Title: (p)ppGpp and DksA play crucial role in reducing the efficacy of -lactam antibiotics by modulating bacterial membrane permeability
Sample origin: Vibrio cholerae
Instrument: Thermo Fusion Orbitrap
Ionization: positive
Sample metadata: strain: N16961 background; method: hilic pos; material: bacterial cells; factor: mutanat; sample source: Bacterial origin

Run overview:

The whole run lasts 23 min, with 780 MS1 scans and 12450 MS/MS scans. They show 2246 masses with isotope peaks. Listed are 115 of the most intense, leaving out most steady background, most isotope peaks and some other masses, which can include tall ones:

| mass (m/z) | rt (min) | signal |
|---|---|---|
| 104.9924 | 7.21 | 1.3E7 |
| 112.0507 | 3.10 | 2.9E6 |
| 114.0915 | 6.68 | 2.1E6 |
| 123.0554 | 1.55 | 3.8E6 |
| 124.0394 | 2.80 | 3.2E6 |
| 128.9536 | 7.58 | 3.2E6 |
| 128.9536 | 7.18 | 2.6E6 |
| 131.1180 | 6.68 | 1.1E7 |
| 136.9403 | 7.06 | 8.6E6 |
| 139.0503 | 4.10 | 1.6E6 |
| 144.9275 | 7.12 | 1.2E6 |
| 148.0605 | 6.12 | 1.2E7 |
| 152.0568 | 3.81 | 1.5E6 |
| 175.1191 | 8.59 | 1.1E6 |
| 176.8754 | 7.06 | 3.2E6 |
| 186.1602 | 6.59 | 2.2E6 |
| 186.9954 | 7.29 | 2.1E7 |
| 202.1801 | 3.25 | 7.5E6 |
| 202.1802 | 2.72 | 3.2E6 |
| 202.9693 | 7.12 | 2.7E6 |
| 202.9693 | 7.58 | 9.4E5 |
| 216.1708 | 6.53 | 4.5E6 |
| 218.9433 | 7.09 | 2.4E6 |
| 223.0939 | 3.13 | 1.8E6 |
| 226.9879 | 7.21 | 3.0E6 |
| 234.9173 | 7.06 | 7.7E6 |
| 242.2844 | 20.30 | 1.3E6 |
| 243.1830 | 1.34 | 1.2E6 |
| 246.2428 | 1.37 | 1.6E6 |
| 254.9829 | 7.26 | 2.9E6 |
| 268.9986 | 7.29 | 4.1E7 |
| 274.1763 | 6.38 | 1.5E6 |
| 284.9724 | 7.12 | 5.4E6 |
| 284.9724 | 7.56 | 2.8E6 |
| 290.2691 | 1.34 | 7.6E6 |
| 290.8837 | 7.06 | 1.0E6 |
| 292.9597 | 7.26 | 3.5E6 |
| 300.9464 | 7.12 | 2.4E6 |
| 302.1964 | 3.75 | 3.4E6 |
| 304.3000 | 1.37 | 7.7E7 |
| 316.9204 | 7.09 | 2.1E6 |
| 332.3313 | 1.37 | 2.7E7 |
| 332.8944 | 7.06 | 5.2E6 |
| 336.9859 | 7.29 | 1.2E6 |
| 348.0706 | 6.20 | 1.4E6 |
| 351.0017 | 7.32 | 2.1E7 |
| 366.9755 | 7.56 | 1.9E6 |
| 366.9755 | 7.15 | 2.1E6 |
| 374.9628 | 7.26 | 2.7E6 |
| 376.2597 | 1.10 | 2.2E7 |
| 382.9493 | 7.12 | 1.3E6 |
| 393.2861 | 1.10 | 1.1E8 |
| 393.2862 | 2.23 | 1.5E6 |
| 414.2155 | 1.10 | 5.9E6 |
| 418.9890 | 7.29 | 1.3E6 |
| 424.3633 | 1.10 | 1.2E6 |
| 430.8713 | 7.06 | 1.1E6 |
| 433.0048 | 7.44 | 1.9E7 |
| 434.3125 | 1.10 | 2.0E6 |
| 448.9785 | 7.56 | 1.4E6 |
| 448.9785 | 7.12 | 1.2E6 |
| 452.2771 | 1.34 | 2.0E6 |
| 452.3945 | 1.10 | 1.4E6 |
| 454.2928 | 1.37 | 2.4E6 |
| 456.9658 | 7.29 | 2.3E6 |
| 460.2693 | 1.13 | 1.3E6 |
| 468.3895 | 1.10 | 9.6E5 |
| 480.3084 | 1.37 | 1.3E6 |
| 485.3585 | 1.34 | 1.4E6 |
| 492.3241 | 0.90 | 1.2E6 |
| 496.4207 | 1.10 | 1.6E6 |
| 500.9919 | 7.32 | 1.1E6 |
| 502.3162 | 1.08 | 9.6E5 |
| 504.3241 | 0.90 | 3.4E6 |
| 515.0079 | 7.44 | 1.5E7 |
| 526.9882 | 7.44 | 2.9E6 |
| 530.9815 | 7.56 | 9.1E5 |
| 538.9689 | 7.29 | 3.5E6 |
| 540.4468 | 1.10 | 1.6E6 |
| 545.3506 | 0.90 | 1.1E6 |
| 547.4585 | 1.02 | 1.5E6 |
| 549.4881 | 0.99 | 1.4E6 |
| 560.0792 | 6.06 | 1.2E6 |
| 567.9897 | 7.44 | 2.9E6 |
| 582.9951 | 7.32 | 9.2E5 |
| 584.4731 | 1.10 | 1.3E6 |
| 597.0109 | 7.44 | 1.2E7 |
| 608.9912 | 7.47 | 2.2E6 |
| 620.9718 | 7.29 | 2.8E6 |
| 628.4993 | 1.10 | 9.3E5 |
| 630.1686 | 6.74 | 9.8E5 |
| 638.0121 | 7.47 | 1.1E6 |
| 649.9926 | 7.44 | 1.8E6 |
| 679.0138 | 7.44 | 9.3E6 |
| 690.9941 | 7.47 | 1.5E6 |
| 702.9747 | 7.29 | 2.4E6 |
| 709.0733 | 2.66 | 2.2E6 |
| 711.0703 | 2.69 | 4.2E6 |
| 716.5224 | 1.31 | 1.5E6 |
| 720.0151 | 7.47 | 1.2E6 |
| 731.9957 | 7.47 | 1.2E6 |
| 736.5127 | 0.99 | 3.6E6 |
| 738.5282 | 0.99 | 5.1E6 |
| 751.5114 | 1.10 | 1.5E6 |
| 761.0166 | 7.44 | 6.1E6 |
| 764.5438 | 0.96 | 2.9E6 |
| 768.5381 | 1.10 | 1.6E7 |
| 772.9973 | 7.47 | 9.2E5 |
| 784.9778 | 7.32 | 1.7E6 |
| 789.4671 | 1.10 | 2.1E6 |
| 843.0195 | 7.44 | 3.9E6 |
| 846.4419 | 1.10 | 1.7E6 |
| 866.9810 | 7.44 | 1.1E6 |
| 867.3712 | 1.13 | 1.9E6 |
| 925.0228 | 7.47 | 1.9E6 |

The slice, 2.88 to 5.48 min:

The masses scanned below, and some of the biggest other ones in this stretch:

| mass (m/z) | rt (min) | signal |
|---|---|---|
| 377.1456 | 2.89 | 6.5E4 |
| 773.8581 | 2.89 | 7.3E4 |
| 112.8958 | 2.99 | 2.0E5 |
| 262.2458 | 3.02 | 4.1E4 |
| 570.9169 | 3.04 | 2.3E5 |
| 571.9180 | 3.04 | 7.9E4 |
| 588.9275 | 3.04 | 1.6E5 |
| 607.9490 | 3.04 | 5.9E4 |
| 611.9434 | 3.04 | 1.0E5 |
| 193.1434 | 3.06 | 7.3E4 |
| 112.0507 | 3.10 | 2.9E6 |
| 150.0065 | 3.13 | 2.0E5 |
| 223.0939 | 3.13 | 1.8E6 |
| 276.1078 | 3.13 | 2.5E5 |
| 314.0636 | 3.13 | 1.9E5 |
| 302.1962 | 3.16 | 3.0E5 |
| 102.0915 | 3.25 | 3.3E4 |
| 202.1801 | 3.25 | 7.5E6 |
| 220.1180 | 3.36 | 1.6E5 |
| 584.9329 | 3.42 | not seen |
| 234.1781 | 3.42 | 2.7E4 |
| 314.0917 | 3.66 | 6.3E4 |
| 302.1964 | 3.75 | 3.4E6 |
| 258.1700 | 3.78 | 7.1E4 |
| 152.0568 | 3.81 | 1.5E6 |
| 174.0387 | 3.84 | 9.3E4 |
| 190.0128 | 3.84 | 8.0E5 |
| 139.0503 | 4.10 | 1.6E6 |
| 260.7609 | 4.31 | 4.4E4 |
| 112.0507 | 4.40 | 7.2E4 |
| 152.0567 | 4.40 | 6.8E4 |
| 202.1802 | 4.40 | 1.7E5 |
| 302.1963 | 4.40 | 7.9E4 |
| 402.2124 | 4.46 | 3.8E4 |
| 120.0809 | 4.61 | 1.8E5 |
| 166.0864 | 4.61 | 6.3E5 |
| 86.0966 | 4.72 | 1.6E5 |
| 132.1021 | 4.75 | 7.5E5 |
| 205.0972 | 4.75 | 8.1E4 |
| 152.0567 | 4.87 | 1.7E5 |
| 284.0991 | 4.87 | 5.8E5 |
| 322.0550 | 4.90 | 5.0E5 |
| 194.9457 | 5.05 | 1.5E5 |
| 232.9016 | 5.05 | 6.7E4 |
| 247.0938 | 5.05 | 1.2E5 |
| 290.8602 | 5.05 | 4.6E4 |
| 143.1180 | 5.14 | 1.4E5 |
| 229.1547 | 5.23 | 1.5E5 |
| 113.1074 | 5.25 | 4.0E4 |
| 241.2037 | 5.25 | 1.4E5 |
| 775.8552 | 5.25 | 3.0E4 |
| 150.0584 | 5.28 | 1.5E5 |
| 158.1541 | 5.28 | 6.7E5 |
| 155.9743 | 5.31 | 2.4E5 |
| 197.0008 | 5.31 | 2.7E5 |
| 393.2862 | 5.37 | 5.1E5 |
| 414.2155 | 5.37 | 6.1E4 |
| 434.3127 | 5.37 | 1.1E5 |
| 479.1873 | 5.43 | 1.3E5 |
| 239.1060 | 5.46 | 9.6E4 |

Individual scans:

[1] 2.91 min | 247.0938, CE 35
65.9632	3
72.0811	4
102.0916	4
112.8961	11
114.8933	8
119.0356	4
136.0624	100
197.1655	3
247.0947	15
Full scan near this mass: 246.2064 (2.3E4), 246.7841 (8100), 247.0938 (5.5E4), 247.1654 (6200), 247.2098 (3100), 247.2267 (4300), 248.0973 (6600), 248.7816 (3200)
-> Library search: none. No confident formula.

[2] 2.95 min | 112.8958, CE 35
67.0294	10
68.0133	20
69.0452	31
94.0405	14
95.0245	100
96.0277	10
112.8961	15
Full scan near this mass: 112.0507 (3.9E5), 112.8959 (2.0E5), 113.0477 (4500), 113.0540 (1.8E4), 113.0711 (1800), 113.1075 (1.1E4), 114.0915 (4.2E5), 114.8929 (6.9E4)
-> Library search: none. No confident formula.

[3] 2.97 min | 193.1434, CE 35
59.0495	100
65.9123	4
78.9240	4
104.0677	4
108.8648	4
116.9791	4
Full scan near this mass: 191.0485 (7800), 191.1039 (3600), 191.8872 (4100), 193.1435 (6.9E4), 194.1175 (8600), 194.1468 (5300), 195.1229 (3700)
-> Tentative composition C9H21O4+. Estimated probability 0.89.
Peak formulas, by exact mass: 59.0495 = C3H7O+

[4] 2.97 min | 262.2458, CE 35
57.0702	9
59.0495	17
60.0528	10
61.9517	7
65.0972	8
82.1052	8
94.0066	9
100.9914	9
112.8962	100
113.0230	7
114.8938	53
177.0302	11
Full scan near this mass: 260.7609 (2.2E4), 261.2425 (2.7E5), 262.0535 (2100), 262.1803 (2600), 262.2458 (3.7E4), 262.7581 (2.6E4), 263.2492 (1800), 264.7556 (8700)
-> The ion is C15H33O3+. What was isolated is the M+1 isotope of that ion.

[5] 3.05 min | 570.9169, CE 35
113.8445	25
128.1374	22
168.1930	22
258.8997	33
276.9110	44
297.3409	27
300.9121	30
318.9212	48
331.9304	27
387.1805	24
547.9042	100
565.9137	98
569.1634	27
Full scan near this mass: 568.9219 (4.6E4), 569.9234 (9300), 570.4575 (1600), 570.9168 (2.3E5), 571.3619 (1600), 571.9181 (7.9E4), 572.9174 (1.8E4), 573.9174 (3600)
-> Reads as inorganic or metal-containing ion. Estimated probability 0.80.

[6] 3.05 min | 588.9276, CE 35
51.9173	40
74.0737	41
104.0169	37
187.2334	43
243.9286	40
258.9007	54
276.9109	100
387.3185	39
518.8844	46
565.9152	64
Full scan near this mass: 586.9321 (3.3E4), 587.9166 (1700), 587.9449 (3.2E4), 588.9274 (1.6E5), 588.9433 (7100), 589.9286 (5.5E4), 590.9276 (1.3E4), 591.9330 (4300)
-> Reads as inorganic or metal-containing ion. Estimated probability 0.65.

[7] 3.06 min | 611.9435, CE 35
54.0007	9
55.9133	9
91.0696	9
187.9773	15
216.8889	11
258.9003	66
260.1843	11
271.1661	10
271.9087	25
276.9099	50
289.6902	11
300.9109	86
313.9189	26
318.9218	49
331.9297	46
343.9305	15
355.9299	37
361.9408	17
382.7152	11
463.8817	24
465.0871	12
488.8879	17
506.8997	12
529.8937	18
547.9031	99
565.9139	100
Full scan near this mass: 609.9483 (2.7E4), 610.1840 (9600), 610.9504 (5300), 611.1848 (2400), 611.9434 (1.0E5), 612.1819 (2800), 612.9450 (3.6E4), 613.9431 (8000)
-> Reads as inorganic or metal-containing ion. Estimated probability 0.80.

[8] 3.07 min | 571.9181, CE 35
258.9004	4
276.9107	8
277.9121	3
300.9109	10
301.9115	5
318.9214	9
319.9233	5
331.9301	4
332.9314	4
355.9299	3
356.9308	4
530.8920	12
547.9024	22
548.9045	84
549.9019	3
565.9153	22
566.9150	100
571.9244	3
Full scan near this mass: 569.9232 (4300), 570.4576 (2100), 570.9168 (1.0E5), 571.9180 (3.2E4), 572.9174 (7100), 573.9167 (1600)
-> Reads as inorganic or metal-containing ion. Estimated probability 0.65.

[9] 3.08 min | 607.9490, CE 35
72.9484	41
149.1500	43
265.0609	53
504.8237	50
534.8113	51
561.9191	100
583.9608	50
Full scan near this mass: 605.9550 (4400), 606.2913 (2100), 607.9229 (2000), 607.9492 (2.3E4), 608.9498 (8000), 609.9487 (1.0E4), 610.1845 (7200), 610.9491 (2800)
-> Reads as inorganic or metal-containing ion. Estimated probability 0.65.

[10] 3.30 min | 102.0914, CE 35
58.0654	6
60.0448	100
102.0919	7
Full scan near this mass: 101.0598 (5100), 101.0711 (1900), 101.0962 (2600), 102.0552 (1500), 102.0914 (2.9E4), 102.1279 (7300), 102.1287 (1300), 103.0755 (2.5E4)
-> The ion is C5H12NO+. May be an in-source fragment. Estimated probability 1.00.
Peak formulas, by exact mass: 58.0654 = C3H8N+ (C2H4O lost); 60.0448 = C2H6NO+ (C3H6 lost); 102.0919 = precursor

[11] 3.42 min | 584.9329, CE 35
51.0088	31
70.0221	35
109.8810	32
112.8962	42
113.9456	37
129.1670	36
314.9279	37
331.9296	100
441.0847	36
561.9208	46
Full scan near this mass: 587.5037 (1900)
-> Reads as inorganic or metal-containing ion. Estimated probability 0.65.

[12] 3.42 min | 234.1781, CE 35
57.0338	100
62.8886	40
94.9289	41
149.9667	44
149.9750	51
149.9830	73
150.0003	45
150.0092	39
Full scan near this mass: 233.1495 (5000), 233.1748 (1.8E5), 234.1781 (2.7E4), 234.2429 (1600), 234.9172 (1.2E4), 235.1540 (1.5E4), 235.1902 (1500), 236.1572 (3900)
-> Tentative composition C12H25O4+. What was isolated is the M+1 isotope of that ion.

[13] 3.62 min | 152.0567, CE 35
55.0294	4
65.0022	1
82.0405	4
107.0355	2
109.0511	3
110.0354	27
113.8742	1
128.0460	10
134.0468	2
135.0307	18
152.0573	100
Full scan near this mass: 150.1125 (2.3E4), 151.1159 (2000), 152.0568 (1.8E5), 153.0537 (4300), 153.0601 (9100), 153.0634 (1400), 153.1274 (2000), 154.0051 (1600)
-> guanine, C5H5N5O, [M+H]+, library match (level 2). SMILES Nc1nc2nc[nH]c2c(=O)[nH]1.
Peak formulas, by exact mass: 109.0511 = C4H5N4+ (HNCO lost); 110.0354 = C4H4N3O+ (CH2N2 lost); 134.0468 = C5H4N5+ (H2O lost); 135.0307 = C5H3N4O+ (NH3 lost); 152.0573 = precursor

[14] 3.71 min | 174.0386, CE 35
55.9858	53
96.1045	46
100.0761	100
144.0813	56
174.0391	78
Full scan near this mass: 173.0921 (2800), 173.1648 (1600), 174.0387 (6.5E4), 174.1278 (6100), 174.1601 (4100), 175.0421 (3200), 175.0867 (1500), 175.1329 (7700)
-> Appears at about the same time as scan 13, and together they fit one molecule, C5H5N5O, as [M+H]+ there and [M+Na]+ here. The ion is then C5H5N5NaO+.

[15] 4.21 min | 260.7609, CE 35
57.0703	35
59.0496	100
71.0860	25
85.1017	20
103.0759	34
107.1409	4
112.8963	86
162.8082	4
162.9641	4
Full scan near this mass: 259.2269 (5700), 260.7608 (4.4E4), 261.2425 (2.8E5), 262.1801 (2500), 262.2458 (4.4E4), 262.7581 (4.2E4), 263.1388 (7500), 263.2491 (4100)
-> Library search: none. No confident formula. The spectrum may be mixed.

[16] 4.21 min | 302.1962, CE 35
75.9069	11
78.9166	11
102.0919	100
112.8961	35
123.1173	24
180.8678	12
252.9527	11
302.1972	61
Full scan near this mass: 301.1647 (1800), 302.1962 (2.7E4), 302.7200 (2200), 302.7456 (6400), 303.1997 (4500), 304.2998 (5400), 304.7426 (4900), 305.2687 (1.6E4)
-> Tentatively CC1(C)CC(OC(=O)CCC(=O)O)CC(C)(C)N1CCO (C15H27NO5, [M+H]+). A better scan would help confirm this. Estimated probability 0.60.
Peak formulas, by exact mass: 102.0919 = C5H12NO+; 123.1173 = C9H15+; 302.1972 = precursor
Chance of each structure for C15H27NO5 [M+H]+: CC1(C)CC(OC(=O)CCC(=O)O)CC(C)(C)N1CCO (0.60); CC1(C)CC(O)CC(C)(C)N1CCOC(=O)CCC(=O)O (0.04); CCON1C(C)(C)CC(OC(=O)CCC(=O)O)CC1(C)C (0.03); CC(O)N1C(C)(C)CC(OC(=O)CCC(=O)O)CC1(C)C (0.03); not listed (0.30)

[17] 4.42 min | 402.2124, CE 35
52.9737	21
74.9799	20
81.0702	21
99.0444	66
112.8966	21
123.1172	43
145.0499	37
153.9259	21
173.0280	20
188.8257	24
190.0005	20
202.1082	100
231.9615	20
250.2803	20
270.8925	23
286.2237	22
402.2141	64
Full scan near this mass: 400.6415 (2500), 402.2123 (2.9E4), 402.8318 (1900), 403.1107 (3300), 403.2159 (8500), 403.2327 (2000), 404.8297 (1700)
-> Tentative composition C19H32NO8+. Estimated probability 0.79.
Peak formulas, by exact mass: 81.0702 = C6H9+; 99.0444 = C5H7O2+; 123.1172 = C9H15+; 145.0499 = C6H9O4+; 202.1082 = C9H16NO4+; 402.2141 = precursor

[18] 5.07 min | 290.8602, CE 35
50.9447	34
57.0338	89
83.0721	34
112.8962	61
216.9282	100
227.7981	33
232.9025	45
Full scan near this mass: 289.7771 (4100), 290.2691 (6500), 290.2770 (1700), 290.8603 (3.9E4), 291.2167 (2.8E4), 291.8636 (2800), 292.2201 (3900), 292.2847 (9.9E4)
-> Reads as inorganic or metal-containing ion. Estimated probability 0.65.

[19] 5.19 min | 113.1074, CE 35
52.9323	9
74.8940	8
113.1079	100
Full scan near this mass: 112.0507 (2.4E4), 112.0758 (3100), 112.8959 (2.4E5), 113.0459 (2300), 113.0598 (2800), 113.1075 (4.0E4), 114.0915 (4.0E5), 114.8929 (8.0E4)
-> Tentative composition C6H13N2+. May be an in-source fragment. The spectrum may be mixed.

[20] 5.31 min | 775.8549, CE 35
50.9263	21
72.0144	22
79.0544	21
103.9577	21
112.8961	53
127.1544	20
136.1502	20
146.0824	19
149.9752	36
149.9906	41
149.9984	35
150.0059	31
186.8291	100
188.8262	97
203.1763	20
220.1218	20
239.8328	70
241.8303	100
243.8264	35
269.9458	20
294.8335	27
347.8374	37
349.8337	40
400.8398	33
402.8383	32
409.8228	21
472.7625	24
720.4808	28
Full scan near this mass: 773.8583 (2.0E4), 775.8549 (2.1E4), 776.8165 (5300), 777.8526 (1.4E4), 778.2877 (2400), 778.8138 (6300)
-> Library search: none. No confident formula.

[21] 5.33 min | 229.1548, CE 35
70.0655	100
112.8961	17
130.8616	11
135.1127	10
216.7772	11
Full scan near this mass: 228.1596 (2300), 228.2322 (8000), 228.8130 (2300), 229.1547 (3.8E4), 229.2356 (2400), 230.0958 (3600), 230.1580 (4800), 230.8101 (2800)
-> The ion is C11H21N2O3+. Estimated probability 0.93.
Peak formulas, by exact mass: 70.0655 = C4H8N+; 135.1127 = C5H15N2O2+ (C6H6O lost)
Chance of each structure for C11H20N2O3 [M+H]+: Pro-ile, CCC(C)C(NC(=O)C1CCCN1)C(=O)O (0.16); not listed (0.84)

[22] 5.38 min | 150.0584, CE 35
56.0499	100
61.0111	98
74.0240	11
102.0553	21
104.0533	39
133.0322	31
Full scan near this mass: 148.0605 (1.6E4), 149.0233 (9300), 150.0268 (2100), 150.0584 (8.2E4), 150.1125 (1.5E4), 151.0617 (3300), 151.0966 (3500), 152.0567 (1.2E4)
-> Methionine, C5H11NO2S, [M+H]+, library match (level 2). SMILES CSCCC(N)C(=O)O. Compound class: Carboxylic acids and derivatives.
Peak formulas, by exact mass: 56.0499 = C3H6N+ (C2H6O2S lost); 61.0111 = C2H5S+ (C3H7NO2 lost); 102.0553 = C4H8NO2+ (CH4S lost); 104.0533 = C4H10NS+ (CH2O2 lost); 133.0322 = C5H9O2S+ (NH3 lost)

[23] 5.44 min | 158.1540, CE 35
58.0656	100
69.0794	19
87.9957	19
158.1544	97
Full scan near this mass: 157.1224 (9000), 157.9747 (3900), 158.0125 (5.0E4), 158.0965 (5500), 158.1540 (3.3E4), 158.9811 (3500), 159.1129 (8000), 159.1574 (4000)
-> The ion is C9H20NO+. Estimated probability 0.99.
Peak formulas, by exact mass: 58.0656 = C3H8N+; 158.1544 = precursor
Chance of each structure for C9H19NO [M+H]+: 2,2,6,6-Tetramethyl-4-piperidinol, CC1(C)CC(O)CC(C)(C)N1 (0.25); not listed (0.75)

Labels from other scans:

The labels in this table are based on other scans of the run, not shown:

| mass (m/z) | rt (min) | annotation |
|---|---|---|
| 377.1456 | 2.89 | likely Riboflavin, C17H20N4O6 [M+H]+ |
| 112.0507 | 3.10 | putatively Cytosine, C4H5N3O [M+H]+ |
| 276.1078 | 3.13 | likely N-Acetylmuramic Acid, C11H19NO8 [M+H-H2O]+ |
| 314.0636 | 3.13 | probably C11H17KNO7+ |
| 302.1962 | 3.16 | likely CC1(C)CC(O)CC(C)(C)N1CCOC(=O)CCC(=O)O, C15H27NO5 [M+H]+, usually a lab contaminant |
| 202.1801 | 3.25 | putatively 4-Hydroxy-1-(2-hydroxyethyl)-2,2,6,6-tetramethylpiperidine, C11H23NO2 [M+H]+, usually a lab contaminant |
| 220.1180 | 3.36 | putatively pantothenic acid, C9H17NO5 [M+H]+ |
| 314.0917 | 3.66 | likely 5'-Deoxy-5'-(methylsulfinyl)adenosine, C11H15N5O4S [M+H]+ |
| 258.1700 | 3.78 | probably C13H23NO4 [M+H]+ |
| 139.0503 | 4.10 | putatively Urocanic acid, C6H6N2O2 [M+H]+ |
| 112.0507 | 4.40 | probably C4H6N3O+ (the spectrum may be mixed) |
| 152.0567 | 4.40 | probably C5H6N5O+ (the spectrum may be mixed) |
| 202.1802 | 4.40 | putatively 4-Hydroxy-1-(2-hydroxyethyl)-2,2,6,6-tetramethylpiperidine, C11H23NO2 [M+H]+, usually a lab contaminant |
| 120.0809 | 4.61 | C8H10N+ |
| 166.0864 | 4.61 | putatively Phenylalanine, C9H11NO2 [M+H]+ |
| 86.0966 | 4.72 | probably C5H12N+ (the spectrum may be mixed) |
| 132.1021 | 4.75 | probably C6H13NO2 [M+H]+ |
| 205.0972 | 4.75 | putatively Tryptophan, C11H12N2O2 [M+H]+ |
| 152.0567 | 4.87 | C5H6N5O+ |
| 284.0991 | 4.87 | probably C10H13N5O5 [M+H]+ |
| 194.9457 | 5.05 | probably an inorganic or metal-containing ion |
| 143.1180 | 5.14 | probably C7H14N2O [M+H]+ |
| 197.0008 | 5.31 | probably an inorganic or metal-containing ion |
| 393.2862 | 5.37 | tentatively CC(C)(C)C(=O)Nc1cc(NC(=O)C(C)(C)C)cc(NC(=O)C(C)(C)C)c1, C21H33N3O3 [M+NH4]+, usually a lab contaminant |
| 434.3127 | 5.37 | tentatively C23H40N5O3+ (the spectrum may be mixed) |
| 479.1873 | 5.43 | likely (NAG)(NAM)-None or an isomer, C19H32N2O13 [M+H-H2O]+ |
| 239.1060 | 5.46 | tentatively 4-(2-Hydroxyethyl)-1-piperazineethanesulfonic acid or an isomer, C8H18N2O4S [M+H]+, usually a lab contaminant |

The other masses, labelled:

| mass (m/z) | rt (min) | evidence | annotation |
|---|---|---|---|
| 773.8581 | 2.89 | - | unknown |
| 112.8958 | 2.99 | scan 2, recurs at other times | unknown (perhaps background, or a peak's tail) |
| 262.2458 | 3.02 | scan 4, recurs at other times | perhaps an isotope peak of C15H33O3+ (perhaps background, or a peak's tail) |
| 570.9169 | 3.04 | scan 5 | probably an inorganic or metal-containing ion |
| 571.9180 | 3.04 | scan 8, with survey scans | probably an isotope peak of 570.9169 |
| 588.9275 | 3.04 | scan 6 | probably an inorganic or metal-containing ion |
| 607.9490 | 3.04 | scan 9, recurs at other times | probably an inorganic or metal-containing ion (perhaps background, or a peak's tail) |
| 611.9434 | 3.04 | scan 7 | probably an inorganic or metal-containing ion |
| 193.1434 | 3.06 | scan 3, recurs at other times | tentatively C9H21O4+ (perhaps background, or a peak's tail) |
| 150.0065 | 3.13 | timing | probably [M+K]+ of the molecule that gives 112.0507 (putatively Cytosine) |
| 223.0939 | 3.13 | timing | probably [2M+H]+ of the molecule that gives 112.0507 (putatively Cytosine) |
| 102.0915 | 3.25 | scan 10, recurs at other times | C5H12NO+ (perhaps background, or a peak's tail) |
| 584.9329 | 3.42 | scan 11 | probably an inorganic or metal-containing ion (not in the survey scan, so doubtful) |
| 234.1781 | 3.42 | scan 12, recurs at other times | perhaps an isotope peak of C12H25O4+ (perhaps background, or a peak's tail) |
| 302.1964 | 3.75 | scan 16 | tentatively CC1(C)CC(OC(=O)CCC(=O)O)CC(C)(C)N1CCO, C15H27NO5 [M+H]+, usually a lab contaminant |
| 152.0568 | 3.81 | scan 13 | putatively guanine, C5H5N5O [M+H]+ |
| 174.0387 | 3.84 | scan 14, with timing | probably [M+Na]+ of the molecule that gives 152.0568 (putatively guanine) |
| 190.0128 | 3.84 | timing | probably [M+K]+ of the molecule that gives 152.0568 (putatively guanine) |
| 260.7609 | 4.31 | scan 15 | unknown |
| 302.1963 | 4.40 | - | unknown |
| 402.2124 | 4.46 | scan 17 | tentatively C19H32NO8+ |
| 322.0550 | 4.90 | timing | probably [M+K]+ of the molecule that gives 284.0991 (C10H13N5O5) |
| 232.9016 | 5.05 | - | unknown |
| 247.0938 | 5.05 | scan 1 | unknown |
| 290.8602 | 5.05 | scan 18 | probably an inorganic or metal-containing ion |
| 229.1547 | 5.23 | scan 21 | C11H21N2O3+ |
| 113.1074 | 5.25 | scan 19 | tentatively C6H13N2+ (the spectrum may be mixed) |
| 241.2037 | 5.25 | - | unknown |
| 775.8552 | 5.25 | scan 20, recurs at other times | unknown (perhaps background, or a peak's tail) |
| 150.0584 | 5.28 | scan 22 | putatively Methionine, C5H11NO2S [M+H]+ |
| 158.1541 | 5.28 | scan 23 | C9H20NO+ |
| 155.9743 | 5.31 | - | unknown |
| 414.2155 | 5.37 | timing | probably [M+K]+ of the molecule that gives 393.2862 (C21H33N3O3), usually a lab contaminant |

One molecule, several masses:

- At 3.10 min, 3 masses probably come from one molecule, putatively Cytosine (C4H5N3O): 112.0507 [M+H]+, 150.0065 [M+K]+ and 223.0939 [2M+H]+.
- At 3.81 min, 3 masses probably come from one molecule, putatively guanine (C5H5N5O): 152.0568 [M+H]+, 174.0387 [M+Na]+ and 190.0128 [M+K]+.
- At 4.87 min, 2 masses probably come from one molecule, C10H13N5O5: 284.0991 [M+H]+ and 322.0550 [M+K]+.
- At 5.37 min, 2 masses probably come from one molecule, tentatively CC(C)(C)C(=O)Nc1cc(NC(=O)C(C)(C)C)cc(NC(=O)C(C)(C)C)c1 (C21H33N3O3), usually a lab contaminant: 393.2862 [M+NH4]+ and 414.2155 [M+K]+.